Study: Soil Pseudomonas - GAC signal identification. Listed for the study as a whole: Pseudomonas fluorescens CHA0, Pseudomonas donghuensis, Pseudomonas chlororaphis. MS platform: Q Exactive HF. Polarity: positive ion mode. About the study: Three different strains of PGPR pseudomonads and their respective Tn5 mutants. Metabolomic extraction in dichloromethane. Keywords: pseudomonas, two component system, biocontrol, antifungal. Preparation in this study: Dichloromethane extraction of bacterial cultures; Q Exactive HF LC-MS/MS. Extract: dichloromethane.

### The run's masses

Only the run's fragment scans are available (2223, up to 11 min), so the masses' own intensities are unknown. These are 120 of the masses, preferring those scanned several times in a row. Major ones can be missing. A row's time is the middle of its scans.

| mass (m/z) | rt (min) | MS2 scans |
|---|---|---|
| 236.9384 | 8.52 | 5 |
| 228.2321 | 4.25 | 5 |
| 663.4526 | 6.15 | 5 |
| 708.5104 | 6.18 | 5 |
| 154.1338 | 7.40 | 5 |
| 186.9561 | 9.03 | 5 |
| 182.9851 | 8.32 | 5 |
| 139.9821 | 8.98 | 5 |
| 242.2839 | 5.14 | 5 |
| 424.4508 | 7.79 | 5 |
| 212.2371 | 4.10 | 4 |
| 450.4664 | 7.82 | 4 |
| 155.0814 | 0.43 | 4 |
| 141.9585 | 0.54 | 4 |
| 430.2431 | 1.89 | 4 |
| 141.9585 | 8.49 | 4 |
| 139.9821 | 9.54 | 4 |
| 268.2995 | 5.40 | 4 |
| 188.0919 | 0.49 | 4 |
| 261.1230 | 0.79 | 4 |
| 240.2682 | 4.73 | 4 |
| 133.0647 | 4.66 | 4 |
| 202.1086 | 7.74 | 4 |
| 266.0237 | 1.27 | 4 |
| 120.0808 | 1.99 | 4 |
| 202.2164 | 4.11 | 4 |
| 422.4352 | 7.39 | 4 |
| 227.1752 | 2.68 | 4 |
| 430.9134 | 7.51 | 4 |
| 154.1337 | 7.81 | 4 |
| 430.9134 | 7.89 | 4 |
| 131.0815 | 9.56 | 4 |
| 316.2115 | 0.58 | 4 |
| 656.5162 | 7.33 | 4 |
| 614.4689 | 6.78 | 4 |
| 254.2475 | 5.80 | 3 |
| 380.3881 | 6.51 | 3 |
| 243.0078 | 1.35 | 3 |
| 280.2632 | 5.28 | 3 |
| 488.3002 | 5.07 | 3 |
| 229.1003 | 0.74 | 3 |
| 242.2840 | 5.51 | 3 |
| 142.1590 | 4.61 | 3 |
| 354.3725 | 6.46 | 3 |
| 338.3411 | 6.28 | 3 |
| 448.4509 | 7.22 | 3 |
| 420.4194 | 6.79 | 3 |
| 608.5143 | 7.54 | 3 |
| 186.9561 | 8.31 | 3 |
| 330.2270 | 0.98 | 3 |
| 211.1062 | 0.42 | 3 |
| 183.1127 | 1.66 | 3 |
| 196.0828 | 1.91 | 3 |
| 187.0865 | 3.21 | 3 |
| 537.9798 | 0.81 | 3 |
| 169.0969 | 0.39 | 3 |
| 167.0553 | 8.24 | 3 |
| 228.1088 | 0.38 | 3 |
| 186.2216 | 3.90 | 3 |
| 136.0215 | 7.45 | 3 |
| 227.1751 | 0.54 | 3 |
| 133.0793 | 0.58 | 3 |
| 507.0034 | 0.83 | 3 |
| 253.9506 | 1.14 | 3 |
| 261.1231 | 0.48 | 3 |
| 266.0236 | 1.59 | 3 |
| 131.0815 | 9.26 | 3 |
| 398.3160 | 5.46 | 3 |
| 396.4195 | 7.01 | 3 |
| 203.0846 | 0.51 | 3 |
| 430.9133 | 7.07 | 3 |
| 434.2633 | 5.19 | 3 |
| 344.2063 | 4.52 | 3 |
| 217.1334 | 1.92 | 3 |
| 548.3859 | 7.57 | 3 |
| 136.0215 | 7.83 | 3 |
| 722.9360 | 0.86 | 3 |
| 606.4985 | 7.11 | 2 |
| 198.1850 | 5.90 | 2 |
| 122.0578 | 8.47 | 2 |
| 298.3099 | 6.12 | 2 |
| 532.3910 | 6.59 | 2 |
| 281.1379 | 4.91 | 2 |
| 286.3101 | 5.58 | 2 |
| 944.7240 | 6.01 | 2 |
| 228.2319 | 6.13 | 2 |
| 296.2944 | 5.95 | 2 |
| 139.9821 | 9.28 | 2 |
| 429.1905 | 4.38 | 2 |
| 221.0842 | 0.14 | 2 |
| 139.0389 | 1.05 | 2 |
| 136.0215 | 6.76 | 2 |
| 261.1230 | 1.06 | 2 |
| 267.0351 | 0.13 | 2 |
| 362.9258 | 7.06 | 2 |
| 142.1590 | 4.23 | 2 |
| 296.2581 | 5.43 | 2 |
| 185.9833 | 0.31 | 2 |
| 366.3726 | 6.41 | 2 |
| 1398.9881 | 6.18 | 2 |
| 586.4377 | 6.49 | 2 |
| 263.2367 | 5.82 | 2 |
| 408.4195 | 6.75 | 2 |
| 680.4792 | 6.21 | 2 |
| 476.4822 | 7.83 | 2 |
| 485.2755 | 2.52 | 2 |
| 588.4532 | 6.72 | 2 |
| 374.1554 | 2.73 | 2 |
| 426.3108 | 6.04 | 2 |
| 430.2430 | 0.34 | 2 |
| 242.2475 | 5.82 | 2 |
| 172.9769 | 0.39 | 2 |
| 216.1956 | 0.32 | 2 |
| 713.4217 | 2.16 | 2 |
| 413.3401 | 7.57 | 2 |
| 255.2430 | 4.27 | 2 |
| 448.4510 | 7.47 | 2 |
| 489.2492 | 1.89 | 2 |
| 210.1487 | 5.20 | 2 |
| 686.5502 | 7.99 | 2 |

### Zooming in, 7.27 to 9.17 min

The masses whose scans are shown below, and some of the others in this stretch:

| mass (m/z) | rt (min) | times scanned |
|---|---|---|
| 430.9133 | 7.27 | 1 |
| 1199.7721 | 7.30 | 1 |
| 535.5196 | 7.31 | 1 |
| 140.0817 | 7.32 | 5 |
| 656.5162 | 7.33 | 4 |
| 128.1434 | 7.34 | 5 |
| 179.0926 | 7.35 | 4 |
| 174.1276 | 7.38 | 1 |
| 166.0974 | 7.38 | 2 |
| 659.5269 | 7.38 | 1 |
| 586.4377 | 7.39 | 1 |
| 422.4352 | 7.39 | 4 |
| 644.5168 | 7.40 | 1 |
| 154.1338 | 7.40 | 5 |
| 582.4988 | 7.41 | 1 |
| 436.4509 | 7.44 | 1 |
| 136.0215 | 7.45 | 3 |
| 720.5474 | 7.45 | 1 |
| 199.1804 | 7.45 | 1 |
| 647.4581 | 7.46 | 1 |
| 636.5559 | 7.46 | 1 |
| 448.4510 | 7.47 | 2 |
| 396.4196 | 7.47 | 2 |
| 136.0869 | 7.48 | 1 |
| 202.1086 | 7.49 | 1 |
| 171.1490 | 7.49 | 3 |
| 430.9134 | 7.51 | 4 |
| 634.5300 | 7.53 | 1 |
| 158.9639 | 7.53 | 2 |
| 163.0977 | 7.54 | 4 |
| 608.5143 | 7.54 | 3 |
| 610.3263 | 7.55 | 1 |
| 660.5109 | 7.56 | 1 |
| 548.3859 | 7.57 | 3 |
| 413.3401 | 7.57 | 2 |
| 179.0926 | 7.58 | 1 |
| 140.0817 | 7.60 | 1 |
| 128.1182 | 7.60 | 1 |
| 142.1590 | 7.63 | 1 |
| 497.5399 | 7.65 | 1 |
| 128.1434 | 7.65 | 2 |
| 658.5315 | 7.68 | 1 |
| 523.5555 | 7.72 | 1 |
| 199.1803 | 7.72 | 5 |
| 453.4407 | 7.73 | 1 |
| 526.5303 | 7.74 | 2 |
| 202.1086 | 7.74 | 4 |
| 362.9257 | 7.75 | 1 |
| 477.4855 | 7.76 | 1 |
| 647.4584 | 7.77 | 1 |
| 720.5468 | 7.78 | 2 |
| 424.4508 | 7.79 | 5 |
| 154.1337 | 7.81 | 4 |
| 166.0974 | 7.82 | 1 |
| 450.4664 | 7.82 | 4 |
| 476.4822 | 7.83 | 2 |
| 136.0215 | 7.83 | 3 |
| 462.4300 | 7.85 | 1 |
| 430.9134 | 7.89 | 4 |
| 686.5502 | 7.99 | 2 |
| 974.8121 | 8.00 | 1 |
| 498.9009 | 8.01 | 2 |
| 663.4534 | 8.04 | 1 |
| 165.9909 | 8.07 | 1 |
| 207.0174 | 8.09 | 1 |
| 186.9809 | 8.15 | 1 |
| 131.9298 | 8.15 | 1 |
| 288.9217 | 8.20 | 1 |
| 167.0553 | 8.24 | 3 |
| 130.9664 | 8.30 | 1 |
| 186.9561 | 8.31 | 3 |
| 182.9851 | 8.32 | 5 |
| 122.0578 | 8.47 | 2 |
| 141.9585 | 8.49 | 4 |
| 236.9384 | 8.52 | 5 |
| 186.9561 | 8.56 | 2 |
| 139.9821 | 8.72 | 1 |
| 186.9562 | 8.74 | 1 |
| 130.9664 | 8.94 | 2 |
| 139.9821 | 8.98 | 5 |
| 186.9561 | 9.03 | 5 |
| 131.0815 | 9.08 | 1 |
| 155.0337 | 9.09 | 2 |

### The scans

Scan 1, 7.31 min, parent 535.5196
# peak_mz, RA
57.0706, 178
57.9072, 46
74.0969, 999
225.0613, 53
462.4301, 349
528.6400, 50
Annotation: Best ion formula, uncertain: C34H67N2O2+.
Assigned peaks:
  57.0706 C4H9+
  74.0969 C4H12N+
  462.4301 C30H56NO2+ (loss of C4H11N)

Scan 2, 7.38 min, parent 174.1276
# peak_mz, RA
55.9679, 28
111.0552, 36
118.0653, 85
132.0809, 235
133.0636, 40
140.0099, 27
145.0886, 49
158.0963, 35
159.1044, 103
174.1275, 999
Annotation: C12H16N+; most likely C12H15N as [M+H]+. No structure assigned.
Assigned peaks:
  118.0653 C8H8N+ (loss of C4H8)
  132.0809 C9H10N+ (loss of C3H6)
  145.0886 C10H11N+•
  158.0963 C11H12N+ (loss of CH4)
  159.1044 C11H13N+•
  174.1275 precursor

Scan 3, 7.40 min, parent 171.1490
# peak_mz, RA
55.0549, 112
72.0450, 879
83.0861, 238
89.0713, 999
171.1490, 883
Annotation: C9H19N2O+; most likely C9H18N2O as [M+H]+. No structure assigned.
Ranked candidates for C9H18N2O [M+H]+:
  3-Cyclohexyl-1,1-dimethylurea, CN(C)C(=O)NC1CCCCC1: 28%
  other: 72%
Assigned peaks:
  55.0549 C4H7+
  72.0450 C3H6NO+ (loss of C6H13N)
  83.0861 C6H11+ (loss of C3H8N2O)
  89.0713 C3H9N2O+ (loss of C6H10)
  171.1490 precursor

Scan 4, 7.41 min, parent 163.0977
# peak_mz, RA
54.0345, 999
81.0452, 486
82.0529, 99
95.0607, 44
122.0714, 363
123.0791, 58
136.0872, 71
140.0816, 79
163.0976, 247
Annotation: Ion formula C8H11N4+; adduct and structure open.
Assigned peaks:
  54.0345 C3H4N+
  81.0452 C4H5N2+ (loss of C4H6N2)
  95.0607 C5H7N2+ (loss of C3H4N2)
  122.0714 C6H8N3+ (loss of C2H3N)
  136.0872 C7H10N3+ (loss of HCN)
  163.0976 precursor

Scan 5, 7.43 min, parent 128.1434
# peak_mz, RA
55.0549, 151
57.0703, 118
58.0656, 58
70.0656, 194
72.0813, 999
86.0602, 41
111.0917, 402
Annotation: C8H18N+; most likely C8H17N as [M+H]+. No structure assigned. Likely class: Organonitrogen compounds.
Assigned peaks:
  55.0549 C4H7+ (loss of C4H11N)
  57.0703 C4H9+ (loss of C4H9N)
  58.0656 C3H8N+ (loss of C5H10)
  70.0656 C4H8N+ (loss of C4H10)
  72.0813 C4H10N+ (loss of C4H8)

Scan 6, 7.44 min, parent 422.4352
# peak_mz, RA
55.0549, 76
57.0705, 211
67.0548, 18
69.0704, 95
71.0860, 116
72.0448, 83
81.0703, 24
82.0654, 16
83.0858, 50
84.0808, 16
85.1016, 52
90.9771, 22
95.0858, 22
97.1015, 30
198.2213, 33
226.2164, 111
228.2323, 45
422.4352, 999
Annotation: Ion formula C28H56NO+; adduct and structure open.
Assigned peaks:
  55.0549 C4H7+
  57.0705 C4H9+
  67.0548 C5H7+
  69.0704 C5H9+
  71.0860 C5H11+
  72.0448 C3H6NO+
  81.0703 C6H9+
  82.0654 C5H8N+
  83.0858 C6H11+
  84.0808 C5H10N+
  85.1016 C6H13+
  95.0858 C7H11+
  97.1015 C7H13+
  198.2213 C13H28N+
  226.2164 C14H28NO+
  228.2323 C14H30NO+
  422.4352 precursor

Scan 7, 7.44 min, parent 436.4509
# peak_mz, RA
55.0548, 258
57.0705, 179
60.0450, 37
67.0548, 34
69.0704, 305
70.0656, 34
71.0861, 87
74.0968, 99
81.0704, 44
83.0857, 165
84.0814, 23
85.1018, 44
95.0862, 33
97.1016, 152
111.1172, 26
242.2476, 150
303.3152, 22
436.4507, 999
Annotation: Ion formula C29H58NO+; adduct and structure open.
Assigned peaks:
  55.0548 C4H7+
  57.0705 C4H9+
  60.0450 C2H6NO+
  67.0548 C5H7+
  69.0704 C5H9+
  70.0656 C4H8N+
  71.0861 C5H11+
  74.0968 C4H12N+
  81.0704 C6H9+
  83.0857 C6H11+
  84.0814 C5H10N+
  85.1018 C6H13+
  95.0862 C7H11+
  97.1016 C7H13+
  111.1172 C8H15+
  242.2476 C15H32NO+
  436.4507 precursor

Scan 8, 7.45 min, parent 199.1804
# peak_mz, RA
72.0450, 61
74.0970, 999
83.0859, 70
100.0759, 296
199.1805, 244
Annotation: C11H23N2O+; most likely C11H22N2O as [M+H]+. No structure assigned. Likely class: Organic carbonic acids and derivatives.
Ranked candidates for C11H22N2O [M+H]+:
  3-cyclohexyl-1,1-diethylurea, CCN(CC)C(=O)NC1CCCCC1: 20%
  other: 80%
Assigned peaks:
  72.0450 C3H6NO+
  74.0970 C4H12N+
  83.0859 C6H11+
  100.0759 C5H10NO+ (loss of C6H13N)
  199.1805 precursor

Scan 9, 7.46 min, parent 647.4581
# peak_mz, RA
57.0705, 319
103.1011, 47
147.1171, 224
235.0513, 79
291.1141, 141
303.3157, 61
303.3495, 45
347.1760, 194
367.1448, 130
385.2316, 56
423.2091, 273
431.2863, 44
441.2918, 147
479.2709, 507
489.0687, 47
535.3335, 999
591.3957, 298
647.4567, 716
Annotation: C42H64O3P+; most likely C42H63O3P as [M+H]+. No structure assigned.
Ranked candidates for C42H63O3P [M+H]+:
  Irgafos 168, CC(C)(C)c1ccc(OP(Oc2ccc(C(C)(C)C)cc2C(C)(C)C)Oc2ccc(C(C)(C)C)cc2C(C)(C)C)c(C(C)(C)C)c1: 10%
  tris(3,5-ditert-butylphenyl) phosphite, CC(C)(C)c1cc(OP(Oc2cc(C(C)(C)C)cc(C(C)(C)C)c2)Oc2cc(C(C)(C)C)cc(C(C)(C)C)c2)cc(C(C)(C)C)c1: 4%
  other: 86%
Assigned peaks:
  57.0705 C4H9+
  147.1171 C11H15+
  235.0513 C12H12O3P+
  291.1141 C16H20O3P+
  423.2091 C26H32O3P+
  479.2709 C30H40O3P+
  535.3335 C34H48O3P+
  591.3957 C38H56O3P+ (loss of C4H8)
  647.4567 precursor

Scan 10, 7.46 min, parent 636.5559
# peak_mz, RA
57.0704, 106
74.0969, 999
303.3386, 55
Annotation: Best ion formula, uncertain: C39H74NO5+.
Assigned peaks:
  57.0704 C4H9+
  74.0969 C4H12N+

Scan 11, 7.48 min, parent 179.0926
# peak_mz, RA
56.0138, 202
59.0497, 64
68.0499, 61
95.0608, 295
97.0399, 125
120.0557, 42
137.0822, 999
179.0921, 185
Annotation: Ion formula C8H11N4O+; adduct and structure open.
Assigned peaks:
  56.0138 C2H2NO+
  59.0497 C3H7O+
  68.0499 C4H6N+
  95.0608 C5H7N2+ (loss of C3H4N2O)
  97.0399 C4H5N2O+ (loss of C4H6N2)
  120.0557 C6H6N3+ (loss of C2H5NO)
  137.0822 C6H9N4+ (loss of C2H2O)
  179.0921 precursor

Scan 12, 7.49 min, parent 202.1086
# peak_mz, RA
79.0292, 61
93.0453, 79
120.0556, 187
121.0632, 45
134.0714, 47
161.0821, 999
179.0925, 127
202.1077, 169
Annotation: Ion formula C10H12N5+; adduct and structure open.
Assigned peaks:
  79.0292 C4H3N2+
  93.0453 C5H5N2+
  120.0556 C6H6N3+ (loss of C4H6N2)
  134.0714 C7H8N3+ (loss of C3H4N2)
  161.0821 C8H9N4+ (loss of C2H3N)
  202.1077 precursor

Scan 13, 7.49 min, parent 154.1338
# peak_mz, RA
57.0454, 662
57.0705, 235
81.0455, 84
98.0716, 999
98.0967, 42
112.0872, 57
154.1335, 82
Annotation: C8H16N3+; most likely C8H15N3 as [M+H]+. No structure assigned.
Assigned peaks:
  57.0454 C2H5N2+ (loss of C6H11N)
  57.0705 C4H9+ (loss of C4H7N3)
  81.0455 C4H5N2+ (loss of C4H11N)
  98.0716 C4H8N3+ (loss of C4H8)
  98.0967 C6H12N+ (loss of C2H4N2)
  112.0872 C5H10N3+ (loss of C3H6)
  154.1335 precursor

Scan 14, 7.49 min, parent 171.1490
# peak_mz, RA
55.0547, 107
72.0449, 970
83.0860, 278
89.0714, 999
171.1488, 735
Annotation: C9H19N2O+; most likely C9H18N2O as [M+H]+. No structure assigned.
Ranked candidates for C9H18N2O [M+H]+:
  3-Cyclohexyl-1,1-dimethylurea, CN(C)C(=O)NC1CCCCC1: 28%
  other: 72%
Assigned peaks:
  55.0547 C4H7+
  72.0449 C3H6NO+ (loss of C6H13N)
  83.0860 C6H11+ (loss of C3H8N2O)
  89.0714 C3H9N2O+ (loss of C6H10)
  171.1488 precursor

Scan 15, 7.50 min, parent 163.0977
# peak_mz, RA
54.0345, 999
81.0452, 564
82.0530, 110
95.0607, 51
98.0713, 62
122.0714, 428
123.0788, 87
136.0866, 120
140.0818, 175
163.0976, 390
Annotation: Ion formula C8H11N4+; adduct and structure open.
Assigned peaks:
  54.0345 C3H4N+
  81.0452 C4H5N2+ (loss of C4H6N2)
  95.0607 C5H7N2+ (loss of C3H4N2)
  98.0713 C4H8N3+ (loss of C4H3N)
  122.0714 C6H8N3+ (loss of C2H3N)
  136.0866 C7H10N3+ (loss of HCN)
  163.0976 precursor

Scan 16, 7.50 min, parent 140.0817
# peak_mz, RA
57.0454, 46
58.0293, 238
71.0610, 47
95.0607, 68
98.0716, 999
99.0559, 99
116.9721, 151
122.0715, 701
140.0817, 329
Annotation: C6H10N3O+; most likely C6H9N3O as [M+H]+. No structure assigned.
Ranked candidates for C6H9N3O [M+H]+:
  N-(1-methylpyrazol-4-yl)acetamide, CC(=O)Nc1cnn(C)c1: 7%
  N-(2-methyl-1H-imidazol-5-yl)acetamide, CC(=O)Nc1cnc(C)[nH]1: 6%
  other: 87%
Assigned peaks:
  57.0454 C2H5N2+ (loss of C4H5NO)
  58.0293 C2H4NO+ (loss of C4H6N2)
  71.0610 C3H7N2+ (loss of C3H3NO)
  95.0607 C5H7N2+ (loss of CH3NO)
  98.0716 C4H8N3+ (loss of C2H2O)
  99.0559 C4H7N2O+ (loss of C2H3N)
  122.0715 C6H8N3+ (loss of H2O)
  140.0817 precursor

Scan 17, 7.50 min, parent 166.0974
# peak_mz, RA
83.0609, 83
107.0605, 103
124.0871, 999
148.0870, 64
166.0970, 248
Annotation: C8H12N3O+; most likely C8H11N3O as [M+H]+. No structure assigned.
Assigned peaks:
  83.0609 C4H7N2+ (loss of C4H5NO)
  107.0605 C6H7N2+ (loss of C2H5NO)
  124.0871 C6H10N3+ (loss of C2H2O)
  148.0870 C8H10N3+ (loss of H2O)
  166.0970 precursor

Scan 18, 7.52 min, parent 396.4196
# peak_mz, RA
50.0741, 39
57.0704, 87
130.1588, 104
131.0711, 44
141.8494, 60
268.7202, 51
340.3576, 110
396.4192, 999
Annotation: Ion formula C26H54NO+; adduct and structure open.
Ranked candidates for C26H53NO [M+H]+:
  N,N-dibutyloctadecanamide, CCCCCCCCCCCCCCCCCC(=O)N(CCCC)CCCC: 27%
  16-methyl-N-octylheptadecanamide, CCCCCCCCNC(=O)CCCCCCCCCCCCCCC(C)C: 14%
  N,N-bis(2-methylpropyl)octadecanamide, CCCCCCCCCCCCCCCCCC(=O)N(CC(C)C)CC(C)C: 10%
  N-(2-methylpropyl)docosanamide, CCCCCCCCCCCCCCCCCCCCCC(=O)NCC(C)C: 6%
  N,N-bis(2-ethylhexyl)decanamide, CCCCCCCCCC(=O)N(CC(CC)CCCC)CC(CC)CCCC: 3%
  other: 40%
Assigned peaks:
  57.0704 C4H9+
  130.1588 C8H20N+
  340.3576 C22H46NO+ (loss of C4H8)
  396.4192 precursor

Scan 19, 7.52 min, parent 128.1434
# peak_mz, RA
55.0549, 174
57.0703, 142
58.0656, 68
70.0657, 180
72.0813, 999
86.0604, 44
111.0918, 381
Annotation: C8H18N+; most likely C8H17N as [M+H]+. No structure assigned.
Assigned peaks:
  55.0549 C4H7+ (loss of C4H11N)
  57.0703 C4H9+ (loss of C4H9N)
  58.0656 C3H8N+ (loss of C5H10)
  70.0657 C4H8N+ (loss of C4H10)
  72.0813 C4H10N+ (loss of C4H8)

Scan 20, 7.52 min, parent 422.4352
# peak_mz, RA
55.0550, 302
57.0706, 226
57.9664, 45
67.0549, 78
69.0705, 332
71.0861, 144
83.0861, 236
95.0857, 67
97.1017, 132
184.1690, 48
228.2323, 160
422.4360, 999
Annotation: Ion formula C28H56NO+; adduct and structure open.
Assigned peaks:
  55.0550 C4H7+
  57.0706 C4H9+
  67.0549 C5H7+
  69.0705 C5H9+
  71.0861 C5H11+
  83.0861 C6H11+
  95.0857 C7H11+
  97.1017 C7H13+
  184.1690 C11H22NO+
  228.2323 C14H30NO+
  422.4360 precursor

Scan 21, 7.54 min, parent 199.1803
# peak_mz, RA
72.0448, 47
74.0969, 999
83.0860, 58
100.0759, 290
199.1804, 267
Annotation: C11H23N2O+; most likely C11H22N2O as [M+H]+. No structure assigned. Likely class: Organic carbonic acids and derivatives.
Ranked candidates for C11H22N2O [M+H]+:
  3-cyclohexyl-1,1-diethylurea, CCN(CC)C(=O)NC1CCCCC1: 20%
  other: 80%
Assigned peaks:
  72.0448 C3H6NO+
  74.0969 C4H12N+
  83.0860 C6H11+
  100.0759 C5H10NO+ (loss of C6H13N)
  199.1804 precursor

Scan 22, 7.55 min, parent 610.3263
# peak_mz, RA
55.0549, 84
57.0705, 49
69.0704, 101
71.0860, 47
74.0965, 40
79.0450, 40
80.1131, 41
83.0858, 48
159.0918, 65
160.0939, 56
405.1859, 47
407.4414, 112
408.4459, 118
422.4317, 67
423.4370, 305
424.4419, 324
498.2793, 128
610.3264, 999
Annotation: By mass alone: 159.0918 C10H11N2+, 83.0858 C6H11+, 74.0965 C4H12N+, 71.0860 C5H11+. Often a marker: 159.0918 (tryptophan immonium); isomers are possible.

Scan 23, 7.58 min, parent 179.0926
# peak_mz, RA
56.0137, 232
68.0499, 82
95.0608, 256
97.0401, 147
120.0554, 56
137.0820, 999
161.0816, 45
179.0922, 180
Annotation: Ion formula C8H11N4O+; adduct and structure open.
Assigned peaks:
  56.0137 C2H2NO+
  68.0499 C4H6N+
  95.0608 C5H7N2+ (loss of C3H4N2O)
  97.0401 C4H5N2O+ (loss of C4H6N2)
  120.0554 C6H6N3+ (loss of C2H5NO)
  137.0820 C6H9N4+ (loss of C2H2O)
  161.0816 C8H9N4+ (loss of H2O)
  179.0922 precursor

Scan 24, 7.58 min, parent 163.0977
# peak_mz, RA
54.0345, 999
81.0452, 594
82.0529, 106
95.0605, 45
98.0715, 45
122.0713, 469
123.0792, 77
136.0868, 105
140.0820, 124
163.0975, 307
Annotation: Ion formula C8H11N4+; adduct and structure open.
Assigned peaks:
  54.0345 C3H4N+
  81.0452 C4H5N2+ (loss of C4H6N2)
  95.0605 C5H7N2+ (loss of C3H4N2)
  98.0715 C4H8N3+ (loss of C4H3N)
  122.0713 C6H8N3+ (loss of C2H3N)
  136.0868 C7H10N3+ (loss of HCN)
  163.0975 precursor

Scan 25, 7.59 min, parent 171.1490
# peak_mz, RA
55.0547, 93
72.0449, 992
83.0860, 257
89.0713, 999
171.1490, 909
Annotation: C9H19N2O+; most likely C9H18N2O as [M+H]+. No structure assigned.
Ranked candidates for C9H18N2O [M+H]+:
  3-Cyclohexyl-1,1-dimethylurea, CN(C)C(=O)NC1CCCCC1: 28%
  other: 72%
Assigned peaks:
  55.0547 C4H7+
  72.0449 C3H6NO+ (loss of C6H13N)
  83.0860 C6H11+ (loss of C3H8N2O)
  89.0713 C3H9N2O+ (loss of C6H10)
  171.1490 precursor

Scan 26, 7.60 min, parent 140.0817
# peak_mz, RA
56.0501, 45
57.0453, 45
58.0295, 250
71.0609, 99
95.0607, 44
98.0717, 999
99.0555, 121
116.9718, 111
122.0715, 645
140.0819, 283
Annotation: C6H10N3O+; most likely C6H9N3O as [M+H]+. No structure assigned. Likely class: Organonitrogen compounds.
Ranked candidates for C6H9N3O [M+H]+:
  N-(1-methylpyrazol-4-yl)acetamide, CC(=O)Nc1cnn(C)c1: 7%
  N-(2-methyl-1H-imidazol-5-yl)acetamide, CC(=O)Nc1cnc(C)[nH]1: 6%
  other: 87%
Assigned peaks:
  56.0501 C3H6N+ (loss of C3H4N2O)
  57.0453 C2H5N2+ (loss of C4H5NO)
  58.0295 C2H4NO+ (loss of C4H6N2)
  71.0609 C3H7N2+ (loss of C3H3NO)
  95.0607 C5H7N2+ (loss of CH3NO)
  98.0717 C4H8N3+ (loss of C2H2O)
  99.0555 C4H7N2O+ (loss of C2H3N)
  122.0715 C6H8N3+ (loss of H2O)
  140.0819 precursor

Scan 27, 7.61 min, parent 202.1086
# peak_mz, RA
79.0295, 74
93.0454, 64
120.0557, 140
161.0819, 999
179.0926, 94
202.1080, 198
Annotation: Ion formula C10H12N5+; adduct and structure open.
Assigned peaks:
  79.0295 C4H3N2+
  93.0454 C5H5N2+
  120.0557 C6H6N3+ (loss of C4H6N2)
  161.0819 C8H9N4+ (loss of C2H3N)
  202.1080 precursor

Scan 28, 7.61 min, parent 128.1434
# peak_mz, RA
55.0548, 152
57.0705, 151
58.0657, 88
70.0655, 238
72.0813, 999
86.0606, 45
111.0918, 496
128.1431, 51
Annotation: C8H18N+; most likely C8H17N as [M+H]+. No structure assigned. Likely class: Organonitrogen compounds.
Assigned peaks:
  55.0548 C4H7+ (loss of C4H11N)
  57.0705 C4H9+ (loss of C4H9N)
  58.0657 C3H8N+ (loss of C5H10)
  70.0655 C4H8N+ (loss of C4H10)
  72.0813 C4H10N+ (loss of C4H8)
  128.1431 precursor

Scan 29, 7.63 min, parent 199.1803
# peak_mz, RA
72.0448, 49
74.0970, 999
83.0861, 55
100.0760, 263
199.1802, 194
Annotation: C11H23N2O+; most likely C11H22N2O as [M+H]+. No structure assigned. Likely class: Organic carbonic acids and derivatives.
Ranked candidates for C11H22N2O [M+H]+:
  3-cyclohexyl-1,1-diethylurea, CCN(CC)C(=O)NC1CCCCC1: 20%
  other: 80%
Assigned peaks:
  72.0448 C3H6NO+
  74.0970 C4H12N+
  83.0861 C6H11+
  100.0760 C5H10NO+ (loss of C6H13N)
  199.1802 precursor

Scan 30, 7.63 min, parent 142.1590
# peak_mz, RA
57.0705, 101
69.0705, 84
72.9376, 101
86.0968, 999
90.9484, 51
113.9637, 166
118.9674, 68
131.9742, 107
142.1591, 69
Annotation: Ion formula C9H20N+; adduct and structure open.
Assigned peaks:
  57.0705 C4H9+ (loss of C5H11N)
  69.0705 C5H9+ (loss of C4H11N)
  86.0968 C5H12N+ (loss of C4H8)
  142.1591 precursor

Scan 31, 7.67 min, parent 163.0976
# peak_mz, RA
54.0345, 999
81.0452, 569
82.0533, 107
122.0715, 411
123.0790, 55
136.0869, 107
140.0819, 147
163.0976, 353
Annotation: Ion formula C8H11N4+; adduct and structure open.
Assigned peaks:
  54.0345 C3H4N+
  81.0452 C4H5N2+ (loss of C4H6N2)
  122.0715 C6H8N3+ (loss of C2H3N)
  136.0869 C7H10N3+ (loss of HCN)
  163.0976 precursor

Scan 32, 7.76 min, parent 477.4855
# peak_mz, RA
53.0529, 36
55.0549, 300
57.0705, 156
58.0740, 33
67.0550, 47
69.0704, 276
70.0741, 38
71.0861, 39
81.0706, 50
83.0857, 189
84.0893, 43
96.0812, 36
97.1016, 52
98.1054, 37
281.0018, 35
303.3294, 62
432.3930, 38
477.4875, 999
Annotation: By mass alone: 97.1016 C7H13+, 96.0812 C6H10N+, 83.0857 C6H11+, 69.0704 C5H9+.

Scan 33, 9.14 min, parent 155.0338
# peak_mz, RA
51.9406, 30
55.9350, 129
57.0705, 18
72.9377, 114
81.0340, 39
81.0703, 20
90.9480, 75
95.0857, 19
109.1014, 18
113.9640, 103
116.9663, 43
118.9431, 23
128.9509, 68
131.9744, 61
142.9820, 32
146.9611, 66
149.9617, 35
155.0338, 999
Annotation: C7H7O4+; most likely C7H6O4 as [M+H]+. No structure assigned.

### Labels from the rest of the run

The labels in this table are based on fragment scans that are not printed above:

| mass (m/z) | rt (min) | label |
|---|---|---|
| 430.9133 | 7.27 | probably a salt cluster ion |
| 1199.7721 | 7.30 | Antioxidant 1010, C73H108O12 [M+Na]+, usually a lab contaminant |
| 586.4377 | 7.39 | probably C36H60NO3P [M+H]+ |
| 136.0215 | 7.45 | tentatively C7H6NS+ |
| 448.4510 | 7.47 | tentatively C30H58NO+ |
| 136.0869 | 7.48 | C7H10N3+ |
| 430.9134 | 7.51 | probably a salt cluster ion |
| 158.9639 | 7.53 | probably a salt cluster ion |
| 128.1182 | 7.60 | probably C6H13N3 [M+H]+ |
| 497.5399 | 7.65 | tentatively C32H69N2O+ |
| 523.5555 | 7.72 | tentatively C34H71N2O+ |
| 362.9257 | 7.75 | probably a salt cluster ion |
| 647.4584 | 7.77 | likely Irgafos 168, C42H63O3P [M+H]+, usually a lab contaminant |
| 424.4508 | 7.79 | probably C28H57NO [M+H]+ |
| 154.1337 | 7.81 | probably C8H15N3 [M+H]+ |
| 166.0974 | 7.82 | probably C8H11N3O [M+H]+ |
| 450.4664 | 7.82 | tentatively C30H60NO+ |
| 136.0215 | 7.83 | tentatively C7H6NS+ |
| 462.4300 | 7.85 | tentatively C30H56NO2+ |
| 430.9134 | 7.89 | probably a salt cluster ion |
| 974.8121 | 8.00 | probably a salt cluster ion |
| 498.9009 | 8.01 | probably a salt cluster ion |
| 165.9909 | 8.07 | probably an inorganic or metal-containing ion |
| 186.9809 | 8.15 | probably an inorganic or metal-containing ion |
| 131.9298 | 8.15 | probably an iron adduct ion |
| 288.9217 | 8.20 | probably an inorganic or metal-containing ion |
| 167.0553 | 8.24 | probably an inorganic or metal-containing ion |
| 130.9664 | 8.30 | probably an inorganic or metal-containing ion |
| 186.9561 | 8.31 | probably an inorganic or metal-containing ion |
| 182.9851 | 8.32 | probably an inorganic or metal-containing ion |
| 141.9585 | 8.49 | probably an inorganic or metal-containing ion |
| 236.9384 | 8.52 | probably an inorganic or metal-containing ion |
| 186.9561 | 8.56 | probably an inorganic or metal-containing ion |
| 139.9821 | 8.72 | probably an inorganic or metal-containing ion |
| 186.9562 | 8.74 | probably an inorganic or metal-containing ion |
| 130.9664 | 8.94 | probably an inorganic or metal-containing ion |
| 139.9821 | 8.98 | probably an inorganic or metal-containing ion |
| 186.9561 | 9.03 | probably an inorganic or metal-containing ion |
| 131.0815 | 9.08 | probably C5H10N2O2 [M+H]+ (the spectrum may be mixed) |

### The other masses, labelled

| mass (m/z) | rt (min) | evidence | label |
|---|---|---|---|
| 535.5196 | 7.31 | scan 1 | tentatively C34H67N2O2+ |
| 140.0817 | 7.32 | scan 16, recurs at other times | probably C6H9N3O [M+H]+ (perhaps background, or a peak's tail) |
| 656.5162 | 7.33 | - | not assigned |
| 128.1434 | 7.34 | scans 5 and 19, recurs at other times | probably C8H17N [M+H]+ (perhaps background, or a peak's tail) |
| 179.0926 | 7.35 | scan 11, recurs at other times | C8H11N4O+ (perhaps background, or a peak's tail) |
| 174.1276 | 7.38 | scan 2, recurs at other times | probably C12H15N [M+H]+ (perhaps background, or a peak's tail) |
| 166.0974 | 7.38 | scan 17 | probably C8H11N3O [M+H]+ |
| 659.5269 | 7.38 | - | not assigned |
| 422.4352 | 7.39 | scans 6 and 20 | C28H56NO+ |
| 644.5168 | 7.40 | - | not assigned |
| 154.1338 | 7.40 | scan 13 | probably C8H15N3 [M+H]+ |
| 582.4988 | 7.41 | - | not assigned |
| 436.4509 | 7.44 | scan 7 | C29H58NO+ |
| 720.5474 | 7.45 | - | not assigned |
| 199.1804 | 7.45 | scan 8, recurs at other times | probably C11H22N2O [M+H]+ (perhaps background, or a peak's tail) |
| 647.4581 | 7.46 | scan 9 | probably C42H63O3P [M+H]+ |
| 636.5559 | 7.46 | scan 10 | tentatively C39H74NO5+ |
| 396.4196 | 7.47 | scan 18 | C26H54NO+ |
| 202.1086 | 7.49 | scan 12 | C10H12N5+ |
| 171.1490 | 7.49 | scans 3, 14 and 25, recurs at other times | probably C9H18N2O [M+H]+ (perhaps background, or a peak's tail) |
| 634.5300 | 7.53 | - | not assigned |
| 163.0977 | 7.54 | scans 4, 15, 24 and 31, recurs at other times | C8H11N4+ (perhaps background, or a peak's tail) |
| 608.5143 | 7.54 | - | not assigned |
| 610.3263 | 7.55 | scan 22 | not assigned |
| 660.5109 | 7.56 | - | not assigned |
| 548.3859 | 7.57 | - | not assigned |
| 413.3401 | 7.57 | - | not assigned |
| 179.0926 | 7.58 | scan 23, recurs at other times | C8H11N4O+ (perhaps background, or a peak's tail) |
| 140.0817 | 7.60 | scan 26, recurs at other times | probably C6H9N3O [M+H]+ (perhaps background, or a peak's tail) |
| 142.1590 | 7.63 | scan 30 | C9H20N+ |
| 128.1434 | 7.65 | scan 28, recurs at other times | probably C8H17N [M+H]+ (perhaps background, or a peak's tail) |
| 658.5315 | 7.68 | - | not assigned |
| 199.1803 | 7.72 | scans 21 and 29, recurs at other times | probably C11H22N2O [M+H]+ (perhaps background, or a peak's tail) |
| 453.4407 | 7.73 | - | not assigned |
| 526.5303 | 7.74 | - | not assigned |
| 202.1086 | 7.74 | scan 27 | C10H12N5+ |
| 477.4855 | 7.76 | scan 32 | not assigned |
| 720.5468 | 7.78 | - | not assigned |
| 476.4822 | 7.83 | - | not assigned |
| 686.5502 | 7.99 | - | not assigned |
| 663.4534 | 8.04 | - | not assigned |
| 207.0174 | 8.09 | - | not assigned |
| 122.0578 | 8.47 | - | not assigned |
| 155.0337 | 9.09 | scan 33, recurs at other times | probably C7H6O4 [M+H]+ (perhaps background, or a peak's tail) |